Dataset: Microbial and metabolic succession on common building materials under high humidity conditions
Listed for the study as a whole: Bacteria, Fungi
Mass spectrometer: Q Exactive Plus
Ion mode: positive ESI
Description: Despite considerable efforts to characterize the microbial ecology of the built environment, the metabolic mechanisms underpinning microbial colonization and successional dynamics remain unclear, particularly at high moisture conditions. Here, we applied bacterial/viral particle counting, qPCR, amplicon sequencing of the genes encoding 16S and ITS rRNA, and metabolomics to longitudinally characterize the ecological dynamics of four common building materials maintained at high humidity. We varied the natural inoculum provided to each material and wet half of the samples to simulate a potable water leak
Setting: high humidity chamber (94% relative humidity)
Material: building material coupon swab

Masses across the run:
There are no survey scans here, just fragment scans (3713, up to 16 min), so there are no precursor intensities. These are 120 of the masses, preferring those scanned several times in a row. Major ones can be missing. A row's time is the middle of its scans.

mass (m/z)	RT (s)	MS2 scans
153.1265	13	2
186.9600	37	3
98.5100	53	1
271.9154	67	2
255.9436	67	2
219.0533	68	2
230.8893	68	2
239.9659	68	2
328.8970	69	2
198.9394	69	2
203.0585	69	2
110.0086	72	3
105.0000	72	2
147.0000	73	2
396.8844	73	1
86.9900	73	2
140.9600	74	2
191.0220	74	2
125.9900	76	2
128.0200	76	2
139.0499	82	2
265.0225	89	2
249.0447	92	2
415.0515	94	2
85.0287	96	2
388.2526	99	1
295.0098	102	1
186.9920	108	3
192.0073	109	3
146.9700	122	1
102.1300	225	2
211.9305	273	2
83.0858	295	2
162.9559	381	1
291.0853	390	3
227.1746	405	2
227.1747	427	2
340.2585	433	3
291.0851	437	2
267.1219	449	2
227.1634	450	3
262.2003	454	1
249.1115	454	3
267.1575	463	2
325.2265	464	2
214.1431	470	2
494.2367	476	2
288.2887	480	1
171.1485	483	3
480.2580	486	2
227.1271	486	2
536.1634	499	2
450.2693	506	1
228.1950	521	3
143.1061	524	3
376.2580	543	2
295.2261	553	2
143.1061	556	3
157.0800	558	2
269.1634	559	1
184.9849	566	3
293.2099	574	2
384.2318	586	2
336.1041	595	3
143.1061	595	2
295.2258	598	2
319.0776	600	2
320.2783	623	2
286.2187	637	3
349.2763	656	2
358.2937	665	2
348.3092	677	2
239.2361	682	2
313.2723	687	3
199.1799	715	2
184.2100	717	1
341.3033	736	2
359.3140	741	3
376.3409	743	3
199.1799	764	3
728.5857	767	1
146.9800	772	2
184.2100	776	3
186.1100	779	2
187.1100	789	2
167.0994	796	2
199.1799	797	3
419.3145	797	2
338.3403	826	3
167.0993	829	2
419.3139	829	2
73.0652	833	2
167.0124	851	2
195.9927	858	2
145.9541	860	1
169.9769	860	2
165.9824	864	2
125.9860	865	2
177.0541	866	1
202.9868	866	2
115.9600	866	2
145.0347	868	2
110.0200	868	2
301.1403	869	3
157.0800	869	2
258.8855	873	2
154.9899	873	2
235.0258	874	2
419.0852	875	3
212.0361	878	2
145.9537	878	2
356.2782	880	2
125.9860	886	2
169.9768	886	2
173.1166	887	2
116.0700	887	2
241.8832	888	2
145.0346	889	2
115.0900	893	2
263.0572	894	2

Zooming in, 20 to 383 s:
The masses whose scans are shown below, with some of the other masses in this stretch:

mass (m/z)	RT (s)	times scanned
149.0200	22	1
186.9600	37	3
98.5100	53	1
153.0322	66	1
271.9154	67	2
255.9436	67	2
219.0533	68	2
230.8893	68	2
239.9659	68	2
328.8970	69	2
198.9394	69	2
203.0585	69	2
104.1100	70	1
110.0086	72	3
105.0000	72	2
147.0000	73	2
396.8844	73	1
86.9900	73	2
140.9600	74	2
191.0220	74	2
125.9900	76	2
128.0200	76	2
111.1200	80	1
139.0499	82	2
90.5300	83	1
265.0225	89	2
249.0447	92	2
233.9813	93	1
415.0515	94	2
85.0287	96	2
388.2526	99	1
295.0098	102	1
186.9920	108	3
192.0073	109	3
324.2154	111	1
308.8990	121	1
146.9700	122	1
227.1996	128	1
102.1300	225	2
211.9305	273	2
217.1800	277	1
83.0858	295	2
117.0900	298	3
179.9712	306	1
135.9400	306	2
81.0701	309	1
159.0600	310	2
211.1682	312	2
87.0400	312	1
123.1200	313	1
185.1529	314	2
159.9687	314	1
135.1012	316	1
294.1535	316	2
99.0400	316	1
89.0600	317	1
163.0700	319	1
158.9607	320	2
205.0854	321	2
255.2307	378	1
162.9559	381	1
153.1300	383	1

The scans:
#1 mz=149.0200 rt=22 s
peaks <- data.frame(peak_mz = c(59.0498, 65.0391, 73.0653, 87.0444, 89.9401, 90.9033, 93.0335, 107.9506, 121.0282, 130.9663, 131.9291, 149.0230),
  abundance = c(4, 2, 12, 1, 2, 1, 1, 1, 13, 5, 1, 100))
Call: Ion formula C8H5O3+; adduct and structure open.

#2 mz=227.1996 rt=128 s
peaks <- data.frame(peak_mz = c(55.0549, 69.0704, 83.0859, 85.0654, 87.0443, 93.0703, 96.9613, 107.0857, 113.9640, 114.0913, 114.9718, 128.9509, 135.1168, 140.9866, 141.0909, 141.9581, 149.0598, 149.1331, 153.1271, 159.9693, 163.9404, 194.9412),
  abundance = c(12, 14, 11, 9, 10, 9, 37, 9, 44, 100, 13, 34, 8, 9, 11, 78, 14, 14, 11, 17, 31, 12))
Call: C14H27O2+; most likely C14H26O2 as [M+H]+. No structure assigned. Some main peaks are unassigned, so the spectrum may be mixed.

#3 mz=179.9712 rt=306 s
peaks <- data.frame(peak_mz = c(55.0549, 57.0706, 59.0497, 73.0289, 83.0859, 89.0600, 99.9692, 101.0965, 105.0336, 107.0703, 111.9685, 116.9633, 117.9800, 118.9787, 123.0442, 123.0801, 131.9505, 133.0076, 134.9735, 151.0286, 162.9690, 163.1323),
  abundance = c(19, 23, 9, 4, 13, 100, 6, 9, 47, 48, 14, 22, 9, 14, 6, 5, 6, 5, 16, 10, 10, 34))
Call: Unknown.

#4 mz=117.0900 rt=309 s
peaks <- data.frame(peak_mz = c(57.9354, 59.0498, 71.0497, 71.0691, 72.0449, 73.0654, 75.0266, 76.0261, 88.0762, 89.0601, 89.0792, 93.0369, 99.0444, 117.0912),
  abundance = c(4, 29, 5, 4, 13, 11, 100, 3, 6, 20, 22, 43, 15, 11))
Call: C6H13O2+; most likely C6H12O2 as [M+H]+. No structure assigned. Some main peaks are unassigned, so the spectrum may be mixed.

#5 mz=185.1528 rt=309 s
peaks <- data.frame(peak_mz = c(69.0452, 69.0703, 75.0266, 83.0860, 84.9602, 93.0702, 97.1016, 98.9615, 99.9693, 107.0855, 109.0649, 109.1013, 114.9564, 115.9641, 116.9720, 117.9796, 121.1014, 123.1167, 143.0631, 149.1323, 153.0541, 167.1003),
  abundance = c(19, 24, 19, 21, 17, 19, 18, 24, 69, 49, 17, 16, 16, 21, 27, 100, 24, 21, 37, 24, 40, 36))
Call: C11H21O2+; most likely C11H20O2 as [M+H]+. No structure assigned. Some main peaks are unassigned, so the spectrum may be mixed.

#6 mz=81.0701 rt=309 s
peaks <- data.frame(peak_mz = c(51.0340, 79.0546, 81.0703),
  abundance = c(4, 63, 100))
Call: Ion formula probably C6H9+.

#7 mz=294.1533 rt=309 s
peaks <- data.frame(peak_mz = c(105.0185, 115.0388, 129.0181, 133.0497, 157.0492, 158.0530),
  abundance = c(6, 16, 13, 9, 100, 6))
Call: Likely Triethyl citrate, CCOC(=O)CC(O)(CC(=O)OCC)C(=O)OCC (C12H20O7, [M+NH4]+). Confidence 0.88. Class: Carboxylic acids and derivatives.
Peak assignments:
- 105.0185 C3H5O4+ (C9H19NO3 lost)
- 115.0388 C5H7O3+ (C7H17NO4 lost)
- 129.0181 C5H5O4+
- 133.0497 C5H9O4+ (C7H15NO3 lost)
- 157.0492 C7H9O4+
Structure candidates for C12H20O7 [M+NH4]+, most likely first:
- 88% Triethyl citrate, CCOC(=O)CC(O)(CC(=O)OCC)C(=O)OCC
- 12% something else

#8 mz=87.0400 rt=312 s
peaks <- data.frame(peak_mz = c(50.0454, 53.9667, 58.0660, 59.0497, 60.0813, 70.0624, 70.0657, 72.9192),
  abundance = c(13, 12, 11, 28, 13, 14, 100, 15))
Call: Not annotated.

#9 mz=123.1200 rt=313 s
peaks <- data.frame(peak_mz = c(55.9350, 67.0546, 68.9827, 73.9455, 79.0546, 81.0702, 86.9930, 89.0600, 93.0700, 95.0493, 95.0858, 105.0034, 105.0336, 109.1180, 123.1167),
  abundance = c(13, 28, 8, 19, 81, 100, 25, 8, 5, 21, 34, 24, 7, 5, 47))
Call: Unknown.

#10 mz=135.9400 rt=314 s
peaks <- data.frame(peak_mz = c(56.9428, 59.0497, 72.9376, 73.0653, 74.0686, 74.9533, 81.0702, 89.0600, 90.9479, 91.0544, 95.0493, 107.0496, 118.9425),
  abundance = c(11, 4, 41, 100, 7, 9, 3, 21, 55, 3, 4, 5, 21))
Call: No confident match or formula.

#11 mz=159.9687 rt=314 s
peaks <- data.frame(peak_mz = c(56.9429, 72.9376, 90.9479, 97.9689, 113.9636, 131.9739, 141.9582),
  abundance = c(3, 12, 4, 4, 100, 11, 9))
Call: Reads as inorganic or metal-containing ion. Confidence 0.80.

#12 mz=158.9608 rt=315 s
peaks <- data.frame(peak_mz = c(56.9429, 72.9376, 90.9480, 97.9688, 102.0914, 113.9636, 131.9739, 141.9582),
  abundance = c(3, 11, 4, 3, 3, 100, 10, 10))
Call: Reads as inorganic or metal-containing ion. Confidence 0.80.

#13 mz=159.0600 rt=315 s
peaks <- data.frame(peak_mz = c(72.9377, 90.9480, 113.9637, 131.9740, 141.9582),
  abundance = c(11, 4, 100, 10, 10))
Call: Reads as inorganic or metal-containing ion. Confidence 0.80.

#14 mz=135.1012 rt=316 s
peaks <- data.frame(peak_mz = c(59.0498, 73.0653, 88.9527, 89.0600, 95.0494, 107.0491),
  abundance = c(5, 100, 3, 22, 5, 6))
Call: Likely 2-(2-Ethoxyethoxy)ethanol, CCOCCOCCO (C6H14O3, [M+H]+). Confidence 0.80.
Peak assignments:
- 59.0498 C3H7O+ (C3H8O2 lost)
- 73.0653 C4H9O+ (piece *CCOCC)
- 89.0600 C4H9O2+ (C2H6O lost)
Structure candidates for C6H14O3 [M+H]+, most likely first:
- 80% 2-(2-Ethoxyethoxy)ethanol, CCOCCOCCO
- 20% something else

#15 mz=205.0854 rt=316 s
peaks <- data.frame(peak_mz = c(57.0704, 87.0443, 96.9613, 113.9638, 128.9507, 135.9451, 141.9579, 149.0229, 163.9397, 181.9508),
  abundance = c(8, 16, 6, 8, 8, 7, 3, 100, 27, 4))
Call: [M+H-H2O]+ of C12H14O4; a weak lead is Monobutyl phthalate, CCCCOC(=O)c1ccccc1C(=O)O or something close to it. Confidence 0.66. Class: Benzene and substituted derivatives.
Peak assignments:
- 57.0704 C4H9+ (C8H4O3 lost)
- 87.0443 C4H7O2+ (C8H6O lost)
- 149.0229 C8H5O3+ (C4H8 lost)
Structure candidates for C12H14O4 [M+H-H2O]+, most likely first:
- 30% Monobutyl phthalate, CCCCOC(=O)c1ccccc1C(=O)O
- 70% something else

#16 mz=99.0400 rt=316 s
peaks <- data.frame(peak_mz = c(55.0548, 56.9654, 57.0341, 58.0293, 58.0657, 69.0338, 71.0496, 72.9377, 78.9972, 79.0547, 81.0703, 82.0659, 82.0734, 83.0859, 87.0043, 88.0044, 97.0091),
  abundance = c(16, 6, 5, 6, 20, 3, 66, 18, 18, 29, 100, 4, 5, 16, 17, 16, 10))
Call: Not annotated.

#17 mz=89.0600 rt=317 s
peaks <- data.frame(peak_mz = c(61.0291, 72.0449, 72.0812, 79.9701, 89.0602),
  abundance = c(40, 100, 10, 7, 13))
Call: Ion formula C4H9O2+; adduct and structure open. This scan alone may not settle the call. Some main peaks are unassigned, so the spectrum may be mixed.

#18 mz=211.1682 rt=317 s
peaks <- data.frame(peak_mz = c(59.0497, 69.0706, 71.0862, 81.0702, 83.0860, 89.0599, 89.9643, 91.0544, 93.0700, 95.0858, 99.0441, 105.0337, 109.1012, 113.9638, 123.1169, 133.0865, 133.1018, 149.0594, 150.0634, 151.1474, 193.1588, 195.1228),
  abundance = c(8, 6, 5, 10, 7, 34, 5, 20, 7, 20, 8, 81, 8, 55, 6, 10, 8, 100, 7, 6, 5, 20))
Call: C13H23O2+; most likely C13H22O2 as [M+H]+. No structure assigned. Some main peaks are unassigned, so the spectrum may be mixed.

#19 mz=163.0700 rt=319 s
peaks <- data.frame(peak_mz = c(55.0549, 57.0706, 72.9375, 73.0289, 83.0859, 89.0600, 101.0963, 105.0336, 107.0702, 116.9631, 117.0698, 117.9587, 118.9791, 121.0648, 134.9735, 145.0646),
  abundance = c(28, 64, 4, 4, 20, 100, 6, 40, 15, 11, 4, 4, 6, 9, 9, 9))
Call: Fragments with one fitting formula: 107.0702 C4H11O3+, 89.0600 C4H9O2+.

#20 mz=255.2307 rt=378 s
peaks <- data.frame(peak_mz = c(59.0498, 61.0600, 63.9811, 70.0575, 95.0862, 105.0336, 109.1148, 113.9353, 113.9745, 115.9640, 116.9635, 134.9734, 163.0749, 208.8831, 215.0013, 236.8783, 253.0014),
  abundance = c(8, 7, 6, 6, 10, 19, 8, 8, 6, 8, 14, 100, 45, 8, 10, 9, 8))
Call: Ion formula probably C16H31O2+. This spectrum alone may not be enough to confirm it. Some main peaks are unassigned, so the spectrum may be mixed.

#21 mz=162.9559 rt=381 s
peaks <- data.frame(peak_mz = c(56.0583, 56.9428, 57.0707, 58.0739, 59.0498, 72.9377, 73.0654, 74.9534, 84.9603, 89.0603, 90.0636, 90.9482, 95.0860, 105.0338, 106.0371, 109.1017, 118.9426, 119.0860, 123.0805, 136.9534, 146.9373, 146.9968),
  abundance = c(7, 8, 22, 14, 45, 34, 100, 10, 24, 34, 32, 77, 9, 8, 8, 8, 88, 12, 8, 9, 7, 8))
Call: Not annotated.

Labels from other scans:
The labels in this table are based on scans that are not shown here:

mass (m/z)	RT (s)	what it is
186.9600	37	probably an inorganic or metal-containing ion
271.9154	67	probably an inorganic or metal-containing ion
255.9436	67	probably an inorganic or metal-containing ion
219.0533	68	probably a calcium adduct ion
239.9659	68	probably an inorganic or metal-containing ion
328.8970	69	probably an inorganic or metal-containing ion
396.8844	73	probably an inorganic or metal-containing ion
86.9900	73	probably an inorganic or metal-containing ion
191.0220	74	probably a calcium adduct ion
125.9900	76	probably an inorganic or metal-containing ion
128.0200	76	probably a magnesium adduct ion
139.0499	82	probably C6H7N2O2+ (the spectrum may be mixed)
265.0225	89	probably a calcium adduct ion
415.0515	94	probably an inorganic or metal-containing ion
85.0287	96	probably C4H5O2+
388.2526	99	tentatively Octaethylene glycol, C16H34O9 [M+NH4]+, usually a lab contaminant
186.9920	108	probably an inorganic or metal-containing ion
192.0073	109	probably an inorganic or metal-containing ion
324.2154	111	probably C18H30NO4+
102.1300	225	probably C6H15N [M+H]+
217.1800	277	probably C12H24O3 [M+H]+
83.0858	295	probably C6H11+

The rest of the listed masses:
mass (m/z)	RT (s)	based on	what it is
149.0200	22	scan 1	probably C8H5O3+
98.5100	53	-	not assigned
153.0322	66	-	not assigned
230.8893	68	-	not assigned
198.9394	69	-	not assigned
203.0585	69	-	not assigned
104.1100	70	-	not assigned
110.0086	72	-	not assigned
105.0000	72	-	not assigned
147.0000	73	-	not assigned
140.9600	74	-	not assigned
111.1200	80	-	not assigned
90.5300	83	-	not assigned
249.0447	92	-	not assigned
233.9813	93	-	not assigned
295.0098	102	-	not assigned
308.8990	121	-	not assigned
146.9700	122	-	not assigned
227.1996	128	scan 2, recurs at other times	probably C14H26O2 [M+H]+ (the spectrum may be mixed) (perhaps background, or a peak's tail)
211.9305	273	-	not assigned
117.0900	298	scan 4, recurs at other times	probably C6H12O2 [M+H]+ (the spectrum may be mixed) (perhaps background, or a peak's tail)
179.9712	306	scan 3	not assigned
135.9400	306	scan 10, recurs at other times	not assigned (perhaps background, or a peak's tail)
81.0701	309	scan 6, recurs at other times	tentatively C6H9+ (perhaps background, or a peak's tail)
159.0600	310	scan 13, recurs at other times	probably an inorganic or metal-containing ion (perhaps background, or a peak's tail)
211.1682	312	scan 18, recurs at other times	probably C13H22O2 [M+H]+ (the spectrum may be mixed) (perhaps background, or a peak's tail)
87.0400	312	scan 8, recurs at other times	not assigned (perhaps background, or a peak's tail)
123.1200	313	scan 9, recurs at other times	not assigned (perhaps background, or a peak's tail)
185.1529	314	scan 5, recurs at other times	probably C11H20O2 [M+H]+ (the spectrum may be mixed) (perhaps background, or a peak's tail)
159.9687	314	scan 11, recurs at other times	probably an inorganic or metal-containing ion (perhaps background, or a peak's tail)
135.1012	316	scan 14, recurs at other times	likely 2-(2-Ethoxyethoxy)ethanol, C6H14O3 [M+H]+, usually a lab contaminant (perhaps background, or a peak's tail)
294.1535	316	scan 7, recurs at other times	likely Triethyl citrate, C12H20O7 [M+NH4]+, usually a lab contaminant (perhaps background, or a peak's tail)
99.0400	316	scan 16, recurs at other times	not assigned (perhaps background, or a peak's tail)
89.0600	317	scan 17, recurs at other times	probably C4H9O2+ (the spectrum may be mixed) (perhaps background, or a peak's tail)
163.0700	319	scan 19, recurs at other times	not assigned (perhaps background, or a peak's tail)
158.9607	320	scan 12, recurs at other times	probably an inorganic or metal-containing ion (perhaps background, or a peak's tail)
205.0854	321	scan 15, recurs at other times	tentatively Monobutyl phthalate or an isomer, C12H14O4 [M+H-H2O]+, usually a lab contaminant (perhaps background, or a peak's tail)
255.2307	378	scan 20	tentatively C16H31O2+ (the spectrum may be mixed)
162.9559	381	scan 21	not assigned
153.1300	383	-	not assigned